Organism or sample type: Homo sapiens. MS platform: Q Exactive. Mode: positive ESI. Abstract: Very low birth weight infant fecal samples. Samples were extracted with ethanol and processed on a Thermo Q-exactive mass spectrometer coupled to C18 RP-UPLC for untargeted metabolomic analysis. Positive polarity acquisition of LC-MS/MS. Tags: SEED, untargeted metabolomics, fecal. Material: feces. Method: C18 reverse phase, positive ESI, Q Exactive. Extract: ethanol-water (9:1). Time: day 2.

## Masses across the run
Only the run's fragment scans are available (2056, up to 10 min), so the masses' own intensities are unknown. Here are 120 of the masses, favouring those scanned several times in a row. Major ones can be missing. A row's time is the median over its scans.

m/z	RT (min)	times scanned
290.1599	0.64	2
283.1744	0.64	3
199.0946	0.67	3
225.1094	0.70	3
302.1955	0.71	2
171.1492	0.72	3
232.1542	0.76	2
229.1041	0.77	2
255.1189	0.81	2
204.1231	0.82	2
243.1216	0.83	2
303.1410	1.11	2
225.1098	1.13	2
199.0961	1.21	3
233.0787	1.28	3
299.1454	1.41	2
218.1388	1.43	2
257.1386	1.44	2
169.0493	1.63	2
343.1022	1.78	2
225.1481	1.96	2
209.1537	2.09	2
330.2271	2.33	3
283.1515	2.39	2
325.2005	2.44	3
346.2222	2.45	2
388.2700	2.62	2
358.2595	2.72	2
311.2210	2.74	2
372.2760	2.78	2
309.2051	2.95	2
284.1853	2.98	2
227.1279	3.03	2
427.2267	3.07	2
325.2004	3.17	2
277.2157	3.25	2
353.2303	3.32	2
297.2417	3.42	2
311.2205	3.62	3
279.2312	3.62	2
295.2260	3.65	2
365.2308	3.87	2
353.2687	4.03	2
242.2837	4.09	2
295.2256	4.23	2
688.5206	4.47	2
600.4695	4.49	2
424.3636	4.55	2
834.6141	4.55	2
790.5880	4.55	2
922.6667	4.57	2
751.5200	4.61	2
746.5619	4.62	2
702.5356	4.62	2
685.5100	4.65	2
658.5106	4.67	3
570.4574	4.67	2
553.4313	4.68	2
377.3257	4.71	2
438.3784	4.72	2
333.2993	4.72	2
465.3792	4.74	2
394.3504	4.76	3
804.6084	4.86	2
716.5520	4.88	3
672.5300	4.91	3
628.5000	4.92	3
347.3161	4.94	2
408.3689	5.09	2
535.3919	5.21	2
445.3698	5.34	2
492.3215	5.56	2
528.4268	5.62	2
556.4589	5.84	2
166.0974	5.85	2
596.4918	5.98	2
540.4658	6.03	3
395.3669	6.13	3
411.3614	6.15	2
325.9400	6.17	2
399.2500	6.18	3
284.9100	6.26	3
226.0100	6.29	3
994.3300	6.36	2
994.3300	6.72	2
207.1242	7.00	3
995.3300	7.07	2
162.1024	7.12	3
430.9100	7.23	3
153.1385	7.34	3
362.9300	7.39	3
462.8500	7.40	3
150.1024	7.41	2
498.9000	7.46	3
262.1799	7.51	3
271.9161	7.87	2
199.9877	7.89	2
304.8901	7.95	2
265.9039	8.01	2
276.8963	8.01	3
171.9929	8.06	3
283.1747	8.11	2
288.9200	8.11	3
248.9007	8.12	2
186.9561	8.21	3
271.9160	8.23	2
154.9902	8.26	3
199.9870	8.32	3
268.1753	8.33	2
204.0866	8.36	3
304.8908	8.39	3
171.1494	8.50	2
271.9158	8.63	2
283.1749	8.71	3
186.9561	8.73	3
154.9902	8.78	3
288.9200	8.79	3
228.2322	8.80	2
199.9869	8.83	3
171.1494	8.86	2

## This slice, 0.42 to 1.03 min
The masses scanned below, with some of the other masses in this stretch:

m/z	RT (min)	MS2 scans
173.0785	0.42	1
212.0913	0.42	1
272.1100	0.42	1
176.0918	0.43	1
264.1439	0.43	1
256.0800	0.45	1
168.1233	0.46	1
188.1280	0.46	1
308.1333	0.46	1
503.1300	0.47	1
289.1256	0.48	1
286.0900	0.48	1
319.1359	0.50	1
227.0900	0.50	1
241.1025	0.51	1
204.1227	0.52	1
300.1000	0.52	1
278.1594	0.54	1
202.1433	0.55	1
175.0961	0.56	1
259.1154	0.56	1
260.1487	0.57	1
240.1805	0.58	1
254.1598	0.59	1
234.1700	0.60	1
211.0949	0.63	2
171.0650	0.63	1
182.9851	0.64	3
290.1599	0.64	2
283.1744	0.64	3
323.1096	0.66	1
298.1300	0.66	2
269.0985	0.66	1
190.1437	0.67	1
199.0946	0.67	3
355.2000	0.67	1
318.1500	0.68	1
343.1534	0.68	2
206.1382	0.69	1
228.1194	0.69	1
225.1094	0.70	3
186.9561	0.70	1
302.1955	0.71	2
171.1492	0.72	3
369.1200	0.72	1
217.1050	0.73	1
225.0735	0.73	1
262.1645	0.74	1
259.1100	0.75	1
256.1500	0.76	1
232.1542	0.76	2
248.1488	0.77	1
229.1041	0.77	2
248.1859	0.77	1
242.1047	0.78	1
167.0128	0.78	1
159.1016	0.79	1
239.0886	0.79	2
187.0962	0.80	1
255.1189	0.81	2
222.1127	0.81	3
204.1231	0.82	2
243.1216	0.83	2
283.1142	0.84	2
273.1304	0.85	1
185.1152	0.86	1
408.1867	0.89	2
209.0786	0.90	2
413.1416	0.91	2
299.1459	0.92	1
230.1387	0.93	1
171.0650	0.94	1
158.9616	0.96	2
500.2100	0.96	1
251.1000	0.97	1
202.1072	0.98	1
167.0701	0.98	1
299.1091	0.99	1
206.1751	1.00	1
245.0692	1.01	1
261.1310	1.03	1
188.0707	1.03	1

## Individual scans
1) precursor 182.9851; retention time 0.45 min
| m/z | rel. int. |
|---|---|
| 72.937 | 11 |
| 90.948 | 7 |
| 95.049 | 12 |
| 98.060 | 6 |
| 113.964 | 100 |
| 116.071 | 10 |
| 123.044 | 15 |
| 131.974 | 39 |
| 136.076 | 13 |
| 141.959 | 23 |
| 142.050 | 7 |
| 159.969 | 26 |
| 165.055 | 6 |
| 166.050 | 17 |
Likely iron adduct ion: FeC5H7N2O2+. A better scan would help confirm this. Confidence 0.91.

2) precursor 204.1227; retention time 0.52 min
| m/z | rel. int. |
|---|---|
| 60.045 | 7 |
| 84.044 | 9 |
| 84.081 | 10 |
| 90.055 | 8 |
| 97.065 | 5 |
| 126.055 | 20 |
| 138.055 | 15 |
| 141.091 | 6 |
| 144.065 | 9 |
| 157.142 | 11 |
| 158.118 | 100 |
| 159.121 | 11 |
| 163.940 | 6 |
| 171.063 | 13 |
The ion is C9H18NO4+. Confidence 1.00. Likely class: Carboxylic acids and derivatives.
Annotated peaks:
m/z 60.045 C2H6NO+
m/z 84.044 C4H6NO+
m/z 84.081 C5H10N+
m/z 90.055 C3H8NO2+
m/z 97.065 C6H9O+
m/z 126.055 C6H8NO2+
m/z 138.055 C7H8NO2+
m/z 141.091 C8H13O2+ (CH5NO2 lost)
m/z 144.065 C6H10NO3+ (C3H8O lost)
m/z 158.118 C8H16NO2+ (CH2O2 lost)

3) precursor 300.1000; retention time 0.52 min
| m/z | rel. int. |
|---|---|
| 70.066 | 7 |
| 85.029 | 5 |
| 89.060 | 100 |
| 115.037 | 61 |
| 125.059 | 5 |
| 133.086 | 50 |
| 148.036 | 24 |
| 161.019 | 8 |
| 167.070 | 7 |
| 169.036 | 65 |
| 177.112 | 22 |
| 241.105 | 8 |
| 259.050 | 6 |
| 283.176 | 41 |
Fragments with one fitting formula: 89.060 C4H9O2+, 85.029 C4H5O2+, 70.066 C4H8N+. Possible markers: 89.060 (polyethylene glycol unit).

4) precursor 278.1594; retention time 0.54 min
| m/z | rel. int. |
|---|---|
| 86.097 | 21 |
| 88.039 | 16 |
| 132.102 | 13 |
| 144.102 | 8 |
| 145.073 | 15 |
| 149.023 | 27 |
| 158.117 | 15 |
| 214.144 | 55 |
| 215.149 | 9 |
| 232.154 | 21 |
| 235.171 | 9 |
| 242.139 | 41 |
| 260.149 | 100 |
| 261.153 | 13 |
C12H24NO6+; most likely C12H23NO6 as [M+H]+. No structure assigned. Confidence 0.95.
Annotated peaks:
m/z 86.097 C5H12N+
m/z 88.039 C3H6NO2+
m/z 132.102 C6H14NO2+
m/z 144.102 C7H14NO2+
m/z 149.023 C8H5O3+
m/z 158.117 C8H16NO2+
m/z 214.144 C11H20NO3+ (CH2O2 + H2O lost)
m/z 232.154 C11H22NO4+ (CH2O2 lost)
m/z 242.139 C12H20NO4+ (2 H2O lost)
m/z 260.149 C12H22NO5+ (H2O lost)

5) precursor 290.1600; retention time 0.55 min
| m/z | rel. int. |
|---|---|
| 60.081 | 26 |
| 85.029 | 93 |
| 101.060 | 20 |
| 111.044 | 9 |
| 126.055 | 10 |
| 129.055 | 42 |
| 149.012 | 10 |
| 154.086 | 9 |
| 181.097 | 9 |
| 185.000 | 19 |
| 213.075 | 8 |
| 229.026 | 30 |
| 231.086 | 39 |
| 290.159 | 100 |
CAR 6:1;O2, C13H23NO6, [M+H]+; acylcarnitine by its class-specific fragments. The places of the oxygens and of any double bond are not determined.
Annotated peaks:
m/z 60.081 C3H10N+
m/z 85.029 C4H5O2+
m/z 101.060 C5H9O2+
m/z 111.044 C6H7O2+
m/z 126.055 C6H8NO2+
m/z 129.055 C6H9O3+
m/z 154.086 C8H12NO2+
m/z 213.075 C10H13O5+
m/z 231.086 C10H15O6+ (C3H9N lost)
m/z 290.159 precursor

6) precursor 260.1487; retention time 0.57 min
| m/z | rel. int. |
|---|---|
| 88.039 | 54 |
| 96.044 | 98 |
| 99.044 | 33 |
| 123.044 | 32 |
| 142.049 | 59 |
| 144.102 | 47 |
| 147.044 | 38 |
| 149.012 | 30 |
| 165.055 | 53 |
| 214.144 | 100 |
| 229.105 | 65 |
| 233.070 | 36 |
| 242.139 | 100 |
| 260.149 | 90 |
Comes out with scan 4, and the two masses fit one molecule, C12H23NO6, as [M+H]+ there and [M+H-H2O]+ here. That would make the ion C12H22NO5+.
Annotated peaks:
m/z 88.039 C3H6NO2+
m/z 96.044 C5H6NO+
m/z 99.044 C5H7O2+
m/z 123.044 C7H7O2+
m/z 142.049 C6H8NO3+
m/z 144.102 C7H14NO2+
m/z 147.044 C9H7O2+
m/z 165.055 C9H9O3+
m/z 214.144 C11H20NO3+ (CH2O2 lost)
m/z 242.139 C12H20NO4+ (H2O lost)
m/z 260.149 precursor

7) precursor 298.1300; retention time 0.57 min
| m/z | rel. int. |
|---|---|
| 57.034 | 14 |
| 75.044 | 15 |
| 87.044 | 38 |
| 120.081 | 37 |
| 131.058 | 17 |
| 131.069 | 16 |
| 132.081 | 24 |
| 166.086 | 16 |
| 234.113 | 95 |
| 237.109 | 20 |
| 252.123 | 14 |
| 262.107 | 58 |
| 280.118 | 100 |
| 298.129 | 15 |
C14H20NO6+; most likely C14H19NO6 as [M+H]+. No structure assigned. Confidence 0.94. Likely class: Carboxylic acids and derivatives.
Annotated peaks:
m/z 57.034 C3H5O+
m/z 75.044 C3H7O2+
m/z 87.044 C4H7O2+
m/z 120.081 C8H10N+
m/z 131.069 C6H11O3+
m/z 132.081 C9H10N+
m/z 166.086 C9H12NO2+
m/z 234.113 C13H16NO3+ (CH2O2 + H2O lost)
m/z 252.123 C13H18NO4+ (CH2O2 lost)
m/z 262.107 C14H16NO4+ (2 H2O lost)
m/z 280.118 C14H18NO5+ (H2O lost)
m/z 298.129 precursor
Possible structures for C14H19NO6 [M+H]+ (probability):
O=C(O)C(Cc1ccccc1)NCC1(O)OCC(O)C1O: 0.24
O=C(O)C(Cc1ccccc1)NCC(=O)C(O)C(O)CO: 0.19
something else: 0.57

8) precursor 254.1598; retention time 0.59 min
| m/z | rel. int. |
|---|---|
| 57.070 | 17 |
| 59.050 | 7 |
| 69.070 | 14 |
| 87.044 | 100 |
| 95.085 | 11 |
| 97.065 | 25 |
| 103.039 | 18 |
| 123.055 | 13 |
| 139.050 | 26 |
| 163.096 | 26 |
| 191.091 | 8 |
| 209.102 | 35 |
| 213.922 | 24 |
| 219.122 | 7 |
C10H24NO6+; most likely C10H20O6 as [M+NH4]+. No structure assigned. Confidence 0.94.
Annotated peaks:
m/z 57.070 C4H9+
m/z 59.050 C3H7O+
m/z 69.070 C5H9+
m/z 87.044 C4H7O2+
m/z 95.085 C7H11+
m/z 97.065 C6H9O+
m/z 103.039 C4H7O3+
m/z 163.096 C7H15O4+ (C3H9NO2 lost)
m/z 191.091 C8H15O5+
m/z 209.102 C8H17O6+ (C2H7N lost)
m/z 219.122 C10H19O5+ (H2O + NH3 lost)

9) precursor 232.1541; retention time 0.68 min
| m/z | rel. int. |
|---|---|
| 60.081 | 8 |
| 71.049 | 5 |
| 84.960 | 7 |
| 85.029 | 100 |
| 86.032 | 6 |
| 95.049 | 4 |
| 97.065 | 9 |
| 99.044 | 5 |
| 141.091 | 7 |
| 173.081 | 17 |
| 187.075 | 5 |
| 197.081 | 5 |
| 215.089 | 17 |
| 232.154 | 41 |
[M+H]+ of CAR 4:0, C11H21NO4 (rule-based lipid annotation).
Annotated peaks:
m/z 60.081 C3H10N+
m/z 71.049 C4H7O+
m/z 85.029 C4H5O2+
m/z 95.049 C6H7O+
m/z 97.065 C6H9O+
m/z 99.044 C5H7O2+
m/z 141.091 C8H13O2+ (C3H9NO2 lost)
m/z 173.081 C8H13O4+ (C3H9N lost)
m/z 232.154 precursor

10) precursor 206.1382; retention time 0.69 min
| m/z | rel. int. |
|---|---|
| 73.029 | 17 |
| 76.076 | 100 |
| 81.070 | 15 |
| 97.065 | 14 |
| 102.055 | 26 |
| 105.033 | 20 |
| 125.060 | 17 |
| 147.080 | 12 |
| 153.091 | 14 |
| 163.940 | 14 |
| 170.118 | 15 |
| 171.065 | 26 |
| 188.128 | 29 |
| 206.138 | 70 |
The ion is C9H20NO4+. Confidence 1.00.
Annotated peaks:
m/z 73.029 C3H5O2+
m/z 76.076 C3H10NO+
m/z 81.070 C6H9+
m/z 97.065 C6H9O+
m/z 102.055 C4H8NO2+
m/z 105.033 C7H5O+
m/z 125.060 C7H9O2+
m/z 153.091 C9H13O2+ (2 H2O + NH3 lost)
m/z 170.118 C9H16NO2+ (2 H2O lost)
m/z 188.128 C9H18NO3+ (H2O lost)
m/z 206.138 precursor

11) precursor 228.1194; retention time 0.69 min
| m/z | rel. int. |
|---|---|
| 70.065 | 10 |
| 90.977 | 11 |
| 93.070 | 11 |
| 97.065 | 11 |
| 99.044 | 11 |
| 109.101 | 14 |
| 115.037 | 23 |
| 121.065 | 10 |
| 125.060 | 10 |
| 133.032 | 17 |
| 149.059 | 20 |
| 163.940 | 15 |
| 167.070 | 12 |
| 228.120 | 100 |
Best ion formula, uncertain: C9H19NNaO4+. A better scan would help confirm this. Confidence 0.62.
Annotated peaks:
m/z 70.065 C4H8N+
m/z 93.070 C7H9+
m/z 97.065 C6H9O+
m/z 99.044 C5H7O2+
m/z 109.101 C8H13+
m/z 115.037 C3H8NaO3+
m/z 121.065 C8H9O+
m/z 125.060 C7H9O2+
m/z 228.120 precursor

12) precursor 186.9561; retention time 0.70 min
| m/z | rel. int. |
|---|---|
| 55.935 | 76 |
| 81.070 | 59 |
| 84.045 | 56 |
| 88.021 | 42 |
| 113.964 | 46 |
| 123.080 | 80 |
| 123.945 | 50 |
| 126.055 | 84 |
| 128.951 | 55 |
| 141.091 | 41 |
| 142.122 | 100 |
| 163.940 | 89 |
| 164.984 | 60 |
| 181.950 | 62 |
Reads as inorganic or metal-containing ion. Confidence 0.80.

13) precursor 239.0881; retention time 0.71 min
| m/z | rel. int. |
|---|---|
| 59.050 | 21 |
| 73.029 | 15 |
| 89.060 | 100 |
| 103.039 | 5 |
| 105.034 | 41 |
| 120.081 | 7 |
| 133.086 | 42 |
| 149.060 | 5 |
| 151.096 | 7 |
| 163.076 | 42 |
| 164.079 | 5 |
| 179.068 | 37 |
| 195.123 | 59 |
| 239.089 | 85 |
Best ion formula, uncertain: C10H16NaO5+. A better scan would help confirm this. Confidence 0.63.
Annotated peaks:
m/z 59.050 C3H7O+
m/z 73.029 C3H5O2+
m/z 89.060 C4H9O2+
m/z 103.039 C4H7O3+
m/z 105.034 C7H5O+
m/z 133.086 C6H13O3+
m/z 149.060 C9H9O2+
m/z 151.096 C6H15O4+ (C4HNaO lost)
m/z 163.076 C10H11O2+
m/z 179.068 C8H12NaO3+ (C2H4O2 lost)
m/z 239.089 precursor

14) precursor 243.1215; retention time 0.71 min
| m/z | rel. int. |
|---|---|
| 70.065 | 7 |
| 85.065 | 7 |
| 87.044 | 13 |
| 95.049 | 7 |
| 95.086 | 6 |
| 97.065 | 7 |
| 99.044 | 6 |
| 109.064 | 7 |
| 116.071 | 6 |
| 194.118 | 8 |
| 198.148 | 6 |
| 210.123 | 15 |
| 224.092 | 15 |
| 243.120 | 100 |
Precursor loses C6H10O4 to 97.065. Fragments with one fitting formula: 95.086 C7H11+, 87.044 C4H7O2+, 70.065 C4H8N+. Possible markers: 70.065 (proline immonium).

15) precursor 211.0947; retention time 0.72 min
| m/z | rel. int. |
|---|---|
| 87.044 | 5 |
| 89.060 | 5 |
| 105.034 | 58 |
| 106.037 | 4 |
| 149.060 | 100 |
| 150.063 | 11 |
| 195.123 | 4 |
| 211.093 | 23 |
Best ion formula, uncertain: C9H16NaO4+. Another ion of the same compound would help confirm this.

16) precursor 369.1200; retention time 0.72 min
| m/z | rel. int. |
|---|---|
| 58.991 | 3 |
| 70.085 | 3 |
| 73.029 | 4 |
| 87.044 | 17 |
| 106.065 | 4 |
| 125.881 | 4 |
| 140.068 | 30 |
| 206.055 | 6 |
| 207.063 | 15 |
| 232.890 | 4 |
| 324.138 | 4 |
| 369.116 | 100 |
Fragments with one fitting formula: 106.065 C7H8N+, 87.044 C4H7O2+, 73.029 C3H5O2+.

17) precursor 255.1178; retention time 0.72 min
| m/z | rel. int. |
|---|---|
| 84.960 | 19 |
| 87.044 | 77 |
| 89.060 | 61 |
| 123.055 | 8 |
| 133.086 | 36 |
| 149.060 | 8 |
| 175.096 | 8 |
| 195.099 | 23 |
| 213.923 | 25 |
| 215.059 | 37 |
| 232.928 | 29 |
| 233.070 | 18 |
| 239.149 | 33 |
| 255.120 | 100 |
Fragments with one fitting formula: 89.060 C4H9O2+, 87.044 C4H7O2+. Possible markers: 89.060 (polyethylene glycol unit).

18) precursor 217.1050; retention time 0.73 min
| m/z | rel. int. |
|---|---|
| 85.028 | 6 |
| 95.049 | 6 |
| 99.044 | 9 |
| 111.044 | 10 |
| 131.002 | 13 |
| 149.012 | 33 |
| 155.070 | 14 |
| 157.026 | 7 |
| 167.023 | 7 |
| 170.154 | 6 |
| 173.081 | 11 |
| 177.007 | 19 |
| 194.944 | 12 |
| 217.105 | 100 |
Best ion formula, uncertain: C9H14N4NaO+. A better scan would help confirm this.

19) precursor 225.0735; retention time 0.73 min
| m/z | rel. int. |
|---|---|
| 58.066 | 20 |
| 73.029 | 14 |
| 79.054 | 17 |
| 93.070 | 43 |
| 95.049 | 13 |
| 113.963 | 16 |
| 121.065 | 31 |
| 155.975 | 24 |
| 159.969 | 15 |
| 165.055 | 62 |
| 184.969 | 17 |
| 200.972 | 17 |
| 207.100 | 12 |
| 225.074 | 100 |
C9H14NaO5+; most likely C9H14O5 as [M+Na]+. No structure assigned. A better scan would help confirm this. Confidence 0.73.
Annotated peaks:
m/z 73.029 C3H5O2+
m/z 79.054 C6H7+
m/z 93.070 C7H9+
m/z 95.049 C6H7O+
m/z 121.065 C8H9O+
m/z 165.055 C9H9O3+
m/z 225.074 precursor

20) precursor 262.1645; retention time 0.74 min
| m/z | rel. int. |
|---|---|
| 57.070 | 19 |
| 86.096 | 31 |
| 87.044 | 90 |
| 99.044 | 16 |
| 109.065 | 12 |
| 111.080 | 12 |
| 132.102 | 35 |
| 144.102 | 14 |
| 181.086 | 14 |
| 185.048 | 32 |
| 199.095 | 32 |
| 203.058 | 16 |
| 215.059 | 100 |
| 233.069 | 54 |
The ion is C12H24NO5+. A better scan would help confirm this.

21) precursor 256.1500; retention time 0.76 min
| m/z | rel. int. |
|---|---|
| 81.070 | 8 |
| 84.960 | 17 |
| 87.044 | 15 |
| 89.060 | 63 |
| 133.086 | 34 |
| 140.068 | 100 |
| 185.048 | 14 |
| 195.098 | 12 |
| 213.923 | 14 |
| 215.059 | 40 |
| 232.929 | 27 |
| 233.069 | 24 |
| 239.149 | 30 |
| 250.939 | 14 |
Best ion formula, uncertain: C11H23NNaO4+. Another ion of the same compound would help confirm this. Confidence 0.59.
Annotated peaks:
m/z 81.070 C6H9+
m/z 87.044 C4H7O2+
m/z 89.060 C4H9O2+
m/z 133.086 C6H13O3+
m/z 140.068 C5H11NNaO2+
m/z 195.098 C9H16NaO3+ (C2H7NO lost)

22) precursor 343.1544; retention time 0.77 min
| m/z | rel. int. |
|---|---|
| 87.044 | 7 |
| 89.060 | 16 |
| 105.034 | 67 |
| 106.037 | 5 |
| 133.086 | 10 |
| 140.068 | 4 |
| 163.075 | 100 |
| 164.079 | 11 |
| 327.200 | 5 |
Tentatively Di(propylene glycol) dibenzoate, CC(COCC(C)OC(=O)c1ccccc1)OC(=O)c1ccccc1 (C20H22O5, [M+H]+). Confidence 0.60. Likely class: Benzene and substituted derivatives.
Annotated peaks:
m/z 87.044 C4H7O2+
m/z 105.034 C7H5O+
m/z 163.075 C10H11O2+
Possible structures for C20H22O5 [M+H]+ (probability):
Di(propylene glycol) dibenzoate, CC(COCC(C)OC(=O)c1ccccc1)OC(=O)c1ccccc1: 0.60
2-(2-benzoyloxypropoxy)propyl benzoate, CC(COC(=O)c1ccccc1)OCC(C)OC(=O)c1ccccc1: 0.11
3-(3-benzoyloxypropoxy)propyl benzoate, O=C(OCCCOCCCOC(=O)c1ccccc1)c1ccccc1: 0.10
2-(1-benzoyloxypropan-2-yloxy)propyl benzoate, CC(COC(=O)c1ccccc1)OC(C)COC(=O)c1ccccc1: 0.09
something else: 0.10

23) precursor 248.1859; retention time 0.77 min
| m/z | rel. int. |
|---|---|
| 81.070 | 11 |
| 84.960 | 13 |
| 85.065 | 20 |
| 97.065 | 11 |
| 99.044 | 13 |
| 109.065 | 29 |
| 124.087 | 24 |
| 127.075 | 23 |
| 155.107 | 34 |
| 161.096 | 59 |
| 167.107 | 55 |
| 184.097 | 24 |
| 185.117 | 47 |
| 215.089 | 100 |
C12H26NO4+; most likely C12H22O4 as [M+NH4]+. No structure assigned. Confidence 0.74.
Annotated peaks:
m/z 81.070 C6H9+
m/z 85.065 C5H9O+
m/z 97.065 C6H9O+
m/z 99.044 C5H7O2+
m/z 109.065 C7H9O+
m/z 127.075 C7H11O2+
m/z 155.107 C9H15O2+
m/z 167.107 C10H15O2+
m/z 185.117 C10H17O3+

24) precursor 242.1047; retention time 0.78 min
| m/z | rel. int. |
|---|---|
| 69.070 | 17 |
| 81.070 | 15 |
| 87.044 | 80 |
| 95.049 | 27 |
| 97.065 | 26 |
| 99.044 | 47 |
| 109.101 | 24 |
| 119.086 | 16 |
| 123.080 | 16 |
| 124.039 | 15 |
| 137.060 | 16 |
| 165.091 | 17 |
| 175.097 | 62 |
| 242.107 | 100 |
Fragments with one fitting formula: 119.086 C9H11+, 109.101 C8H13+, 97.065 C6H9O+, 81.070 C6H9+, 69.070 C5H9+. Candidate ion formulas, none certain: C8H20NO5S+, score 0.14.

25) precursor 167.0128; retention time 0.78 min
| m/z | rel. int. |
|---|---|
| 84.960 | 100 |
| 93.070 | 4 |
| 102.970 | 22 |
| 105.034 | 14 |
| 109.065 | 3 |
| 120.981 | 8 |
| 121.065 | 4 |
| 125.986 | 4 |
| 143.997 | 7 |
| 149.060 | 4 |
Likely calcium adduct ion: CaC5H7N2O2+. A better scan would help confirm this. Confidence 0.87.

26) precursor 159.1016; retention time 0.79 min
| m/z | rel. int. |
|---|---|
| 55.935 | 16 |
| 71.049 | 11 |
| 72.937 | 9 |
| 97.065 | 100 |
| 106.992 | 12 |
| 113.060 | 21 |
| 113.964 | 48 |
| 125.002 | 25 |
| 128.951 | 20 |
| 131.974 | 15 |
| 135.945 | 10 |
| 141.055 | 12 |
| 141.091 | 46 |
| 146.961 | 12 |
C8H15O3+; most likely C8H14O3 as [M+H]+. No structure assigned. Confidence 0.96.
Annotated peaks:
m/z 71.049 C4H7O+ (C4H8O2 lost)
m/z 97.065 C6H9O+ (C2H6O2 lost)
m/z 113.060 C6H9O2+ (C2H6O lost)
m/z 141.091 C8H13O2+ (H2O lost)

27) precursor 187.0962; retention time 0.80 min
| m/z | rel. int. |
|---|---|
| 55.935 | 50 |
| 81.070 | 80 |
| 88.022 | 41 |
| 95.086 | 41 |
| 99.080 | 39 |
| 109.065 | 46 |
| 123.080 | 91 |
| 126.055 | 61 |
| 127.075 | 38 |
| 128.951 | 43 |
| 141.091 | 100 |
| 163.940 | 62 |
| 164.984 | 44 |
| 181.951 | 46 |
The ion is C9H15O4+.

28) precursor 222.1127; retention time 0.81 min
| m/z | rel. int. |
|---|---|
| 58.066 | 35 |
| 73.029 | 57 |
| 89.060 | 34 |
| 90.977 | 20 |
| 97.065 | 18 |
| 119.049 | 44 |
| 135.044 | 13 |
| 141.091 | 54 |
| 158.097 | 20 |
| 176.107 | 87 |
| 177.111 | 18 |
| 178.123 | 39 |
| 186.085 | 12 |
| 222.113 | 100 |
C12H16NO3+; most likely C12H15NO3 as [M+H]+. No structure assigned. Confidence 0.89.
Annotated peaks:
m/z 58.066 C3H8N+
m/z 73.029 C3H5O2+
m/z 97.065 C6H9O+
m/z 119.049 C8H7O+
m/z 135.044 C8H7O2+ (C4H9NO lost)
m/z 141.091 C8H13O2+ (C4H3NO lost)
m/z 158.097 C11H12N+ (CH2O2 + H2O lost)
m/z 176.107 C11H14NO+ (CH2O2 lost)
m/z 178.123 C11H16NO+ (CO2 lost)
m/z 222.113 precursor

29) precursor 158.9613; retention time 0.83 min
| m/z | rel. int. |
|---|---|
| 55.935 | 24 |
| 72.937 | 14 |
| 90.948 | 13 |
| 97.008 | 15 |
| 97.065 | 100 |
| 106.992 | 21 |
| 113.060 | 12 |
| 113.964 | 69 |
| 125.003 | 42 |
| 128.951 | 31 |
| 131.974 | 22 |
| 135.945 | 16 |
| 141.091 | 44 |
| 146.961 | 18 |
Reads as salt cluster ion. Confidence 0.97.

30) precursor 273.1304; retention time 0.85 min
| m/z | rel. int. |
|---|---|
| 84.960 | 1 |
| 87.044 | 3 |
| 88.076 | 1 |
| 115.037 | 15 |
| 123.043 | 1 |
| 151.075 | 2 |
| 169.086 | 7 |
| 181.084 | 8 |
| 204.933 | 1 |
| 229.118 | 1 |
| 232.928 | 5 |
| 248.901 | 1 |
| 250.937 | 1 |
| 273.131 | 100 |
Best ion formula, uncertain: C11H22NaO6+. A better scan would help confirm this. Confidence 0.90.
Annotated peaks:
m/z 87.044 C4H7O2+
m/z 115.037 C3H8NaO3+
m/z 123.043 C7H7O2+
m/z 151.075 C9H11O2+
m/z 169.086 C9H13O3+
m/z 181.084 C8H14NaO3+ (C3H8O3 lost)
m/z 273.131 precursor

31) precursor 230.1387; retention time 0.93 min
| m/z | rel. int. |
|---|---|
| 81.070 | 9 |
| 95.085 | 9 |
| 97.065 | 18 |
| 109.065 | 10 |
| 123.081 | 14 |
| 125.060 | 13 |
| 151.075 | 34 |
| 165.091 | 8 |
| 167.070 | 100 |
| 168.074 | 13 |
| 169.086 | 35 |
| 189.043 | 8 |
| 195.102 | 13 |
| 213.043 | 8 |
C11H20NO4+; most likely C11H16O4 as [M+NH4]+. No structure assigned. Confidence 0.96.
Annotated peaks:
m/z 81.070 C6H9+
m/z 95.085 C7H11+
m/z 97.065 C6H9O+
m/z 109.065 C7H9O+
m/z 123.081 C8H11O+
m/z 125.060 C7H9O2+
m/z 151.075 C9H11O2+
m/z 165.091 C10H13O2+
m/z 167.070 C9H11O3+
m/z 169.086 C9H13O3+ (C2H7NO lost)
m/z 195.102 C11H15O3+ (H2O + NH3 lost)

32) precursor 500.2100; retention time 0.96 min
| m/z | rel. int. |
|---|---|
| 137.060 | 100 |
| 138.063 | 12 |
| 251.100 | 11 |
C23H34NO11+; most likely C23H30O11 as [M+NH4]+. No structure assigned. Confidence 0.99.
Annotated peaks:
m/z 137.060 C8H9O2+
Possible structures for C23H30O11 [M+NH4]+ (probability):
Hovetrichoside A, COc1cc(C(CO)C(OC2OC(CO)C(O)C(O)C2O)c2ccc(O)c(OC)c2)ccc1O: 0.12
COc1cc(C(CO)C(O)c2ccc(OC3OC(CO)C(O)C(O)C3O)c(OC)c2)ccc1O: 0.11
something else: 0.77

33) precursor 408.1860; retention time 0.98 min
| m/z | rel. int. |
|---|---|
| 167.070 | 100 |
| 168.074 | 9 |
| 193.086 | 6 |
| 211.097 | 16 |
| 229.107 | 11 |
Tentatively COc1cc(CC(O)CO)cc(OC)c1OC1OC(CO)C(O)C(O)C1O or a related isomer (C17H26O10, [M+NH4]+). Confidence 0.53.
Annotated peaks:
m/z 167.070 C9H11O3+
m/z 193.086 C11H13O3+
m/z 211.097 C11H15O4+
m/z 229.107 C11H17O5+

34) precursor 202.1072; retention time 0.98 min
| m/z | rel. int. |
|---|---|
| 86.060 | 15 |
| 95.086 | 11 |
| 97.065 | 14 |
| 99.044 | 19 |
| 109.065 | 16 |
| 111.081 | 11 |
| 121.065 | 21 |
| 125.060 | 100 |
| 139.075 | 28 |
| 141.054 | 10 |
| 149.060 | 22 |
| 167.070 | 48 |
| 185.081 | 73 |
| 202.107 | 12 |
The ion is C9H16NO4+. Confidence 1.00.
Annotated peaks:
m/z 95.086 C7H11+
m/z 97.065 C6H9O+
m/z 99.044 C5H7O2+
m/z 109.065 C7H9O+ (C2H7NO3 lost)
m/z 111.081 C7H11O+ (C2H5NO3 lost)
m/z 121.065 C8H9O+
m/z 125.060 C7H9O2+ (C2H7NO2 lost)
m/z 139.075 C8H11O2+ (CH5NO2 lost)
m/z 141.054 C7H9O3+ (C2H7NO lost)
m/z 149.060 C9H9O2+ (2 H2O + NH3 lost)
m/z 167.070 C9H11O3+ (H2O + NH3 lost)
m/z 185.081 C9H13O4+ (NH3 lost)
m/z 202.107 precursor

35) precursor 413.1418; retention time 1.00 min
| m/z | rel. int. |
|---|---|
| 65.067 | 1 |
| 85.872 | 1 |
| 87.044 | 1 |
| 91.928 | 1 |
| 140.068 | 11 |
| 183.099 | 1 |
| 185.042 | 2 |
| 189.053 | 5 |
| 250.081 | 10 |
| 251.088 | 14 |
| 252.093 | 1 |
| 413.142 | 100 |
Elutes with scan 33, and the two masses fit one molecule, C17H26O10, as [M+NH4]+ there and [M+Na]+ here. That would make the ion C17H26NaO10+.
Annotated peaks:
m/z 87.044 C4H7O2+
m/z 183.099 C8H16NaO3+
m/z 185.042 C6H10NaO5+
m/z 189.053 C9H10NaO3+
m/z 250.081 C11H15NaO5+•
m/z 251.088 C11H16NaO5+
m/z 413.142 precursor
Possible structures for C17H26O10 [M+Na]+ (probability):
COc1cc(CC(O)CO)cc(OC)c1OC1OC(CO)C(O)C(O)C1O: 0.48
something else: 0.52

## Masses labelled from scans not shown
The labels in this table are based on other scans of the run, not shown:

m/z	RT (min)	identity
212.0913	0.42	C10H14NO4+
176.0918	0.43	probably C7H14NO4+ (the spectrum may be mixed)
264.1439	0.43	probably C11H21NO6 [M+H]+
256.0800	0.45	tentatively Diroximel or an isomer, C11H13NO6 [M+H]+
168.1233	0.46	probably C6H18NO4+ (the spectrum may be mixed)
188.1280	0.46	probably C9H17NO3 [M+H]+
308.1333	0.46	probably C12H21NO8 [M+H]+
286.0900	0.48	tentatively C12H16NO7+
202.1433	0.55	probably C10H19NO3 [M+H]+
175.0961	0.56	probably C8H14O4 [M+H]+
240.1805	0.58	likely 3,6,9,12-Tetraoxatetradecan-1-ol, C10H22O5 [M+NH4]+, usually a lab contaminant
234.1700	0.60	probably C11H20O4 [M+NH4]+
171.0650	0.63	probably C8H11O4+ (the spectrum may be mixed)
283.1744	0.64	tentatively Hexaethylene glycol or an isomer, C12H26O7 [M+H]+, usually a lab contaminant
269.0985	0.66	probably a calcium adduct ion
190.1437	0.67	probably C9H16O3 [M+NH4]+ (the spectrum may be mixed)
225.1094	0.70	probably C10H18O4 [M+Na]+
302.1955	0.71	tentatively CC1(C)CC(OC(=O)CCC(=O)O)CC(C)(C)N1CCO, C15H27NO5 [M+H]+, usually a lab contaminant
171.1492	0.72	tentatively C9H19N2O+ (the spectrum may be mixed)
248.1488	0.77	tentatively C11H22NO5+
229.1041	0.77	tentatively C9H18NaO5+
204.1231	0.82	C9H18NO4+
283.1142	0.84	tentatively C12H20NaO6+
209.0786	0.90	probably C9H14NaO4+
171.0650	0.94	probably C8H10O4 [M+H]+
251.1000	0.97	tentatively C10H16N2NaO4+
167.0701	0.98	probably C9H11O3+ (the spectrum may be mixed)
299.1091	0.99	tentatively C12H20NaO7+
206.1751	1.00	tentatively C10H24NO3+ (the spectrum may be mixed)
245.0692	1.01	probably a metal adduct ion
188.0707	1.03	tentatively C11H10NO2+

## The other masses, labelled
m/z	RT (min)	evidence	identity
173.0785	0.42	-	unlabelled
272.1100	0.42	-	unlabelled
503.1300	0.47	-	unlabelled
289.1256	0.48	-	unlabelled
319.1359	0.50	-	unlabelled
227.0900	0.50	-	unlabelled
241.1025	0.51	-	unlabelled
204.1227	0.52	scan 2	C9H18NO4+
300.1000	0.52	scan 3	unlabelled
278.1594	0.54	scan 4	probably C12H23NO6 [M+H]+
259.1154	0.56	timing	probably [M+Na]+ of the molecule that gives 254.1598 (C10H20O6)
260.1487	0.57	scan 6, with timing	probably [M+H-H2O]+ of the molecule that gives 278.1594 (C12H23NO6)
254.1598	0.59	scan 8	probably C10H20O6 [M+NH4]+
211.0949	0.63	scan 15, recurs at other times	tentatively C9H16NaO4+ (perhaps background, or a peak's tail)
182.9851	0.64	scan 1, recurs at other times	probably an iron adduct ion (perhaps background, or a peak's tail)
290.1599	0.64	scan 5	CAR 6:1;O2, C13H23NO6 [M+H]+
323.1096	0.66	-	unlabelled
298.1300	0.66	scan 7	probably C14H19NO6 [M+H]+
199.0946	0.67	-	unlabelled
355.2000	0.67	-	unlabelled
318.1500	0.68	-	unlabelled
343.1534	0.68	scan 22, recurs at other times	tentatively Di(propylene glycol) dibenzoate, C20H22O5 [M+H]+, usually a lab contaminant (perhaps background, or a peak's tail)
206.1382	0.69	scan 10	C9H20NO4+
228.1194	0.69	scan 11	tentatively C9H19NNaO4+
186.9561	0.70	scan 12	probably an inorganic or metal-containing ion
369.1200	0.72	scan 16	unlabelled
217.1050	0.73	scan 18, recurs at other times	tentatively C9H14N4NaO+ (perhaps background, or a peak's tail)
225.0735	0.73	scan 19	probably C9H14O5 [M+Na]+
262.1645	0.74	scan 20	probably C12H24NO5+
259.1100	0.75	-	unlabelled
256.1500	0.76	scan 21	tentatively C11H23NNaO4+
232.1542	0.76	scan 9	CAR 4:0, C11H21NO4 [M+H]+
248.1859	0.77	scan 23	probably C12H22O4 [M+NH4]+
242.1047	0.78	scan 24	unlabelled
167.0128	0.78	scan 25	probably a calcium adduct ion
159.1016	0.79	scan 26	probably C8H14O3 [M+H]+
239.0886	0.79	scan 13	tentatively C10H16NaO5+
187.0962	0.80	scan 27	probably C9H15O4+
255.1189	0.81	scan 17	unlabelled
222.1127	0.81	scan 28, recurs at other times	probably C12H15NO3 [M+H]+ (perhaps background, or a peak's tail)
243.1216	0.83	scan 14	unlabelled
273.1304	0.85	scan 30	tentatively C11H22NaO6+
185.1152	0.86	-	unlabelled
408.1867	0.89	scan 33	tentatively COc1cc(CC(O)CO)cc(OC)c1OC1OC(CO)C(O)C(O)C1O or an isomer, C17H26O10 [M+NH4]+
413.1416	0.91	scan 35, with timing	probably [M+Na]+ of the molecule that gives 408.1867 (tentatively COc1cc(CC(O)CO)cc(OC)c1OC1OC(CO)C(O)C(O)C1O or an isomer)
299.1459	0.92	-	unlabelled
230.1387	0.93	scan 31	probably C11H16O4 [M+NH4]+
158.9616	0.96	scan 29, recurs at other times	probably a salt cluster ion (perhaps background, or a peak's tail)
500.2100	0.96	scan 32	probably C23H30O11 [M+NH4]+
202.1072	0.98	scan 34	C9H16NO4+
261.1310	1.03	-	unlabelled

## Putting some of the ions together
- At 0.54 min, 2 masses probably come from one molecule, C12H23NO6: 278.1594 [M+H]+ and 260.1487 [M+H-H2O]+.
- At 0.59 min, 2 masses probably come from one molecule, C10H20O6: 254.1598 [M+NH4]+ and 259.1154 [M+Na]+.
- At 0.89 min, 2 masses probably come from one molecule, tentatively COc1cc(CC(O)CO)cc(OC)c1OC1OC(CO)C(O)C(O)C1O or an isomer (C17H26O10): 408.1867 [M+NH4]+ and 413.1416 [M+Na]+.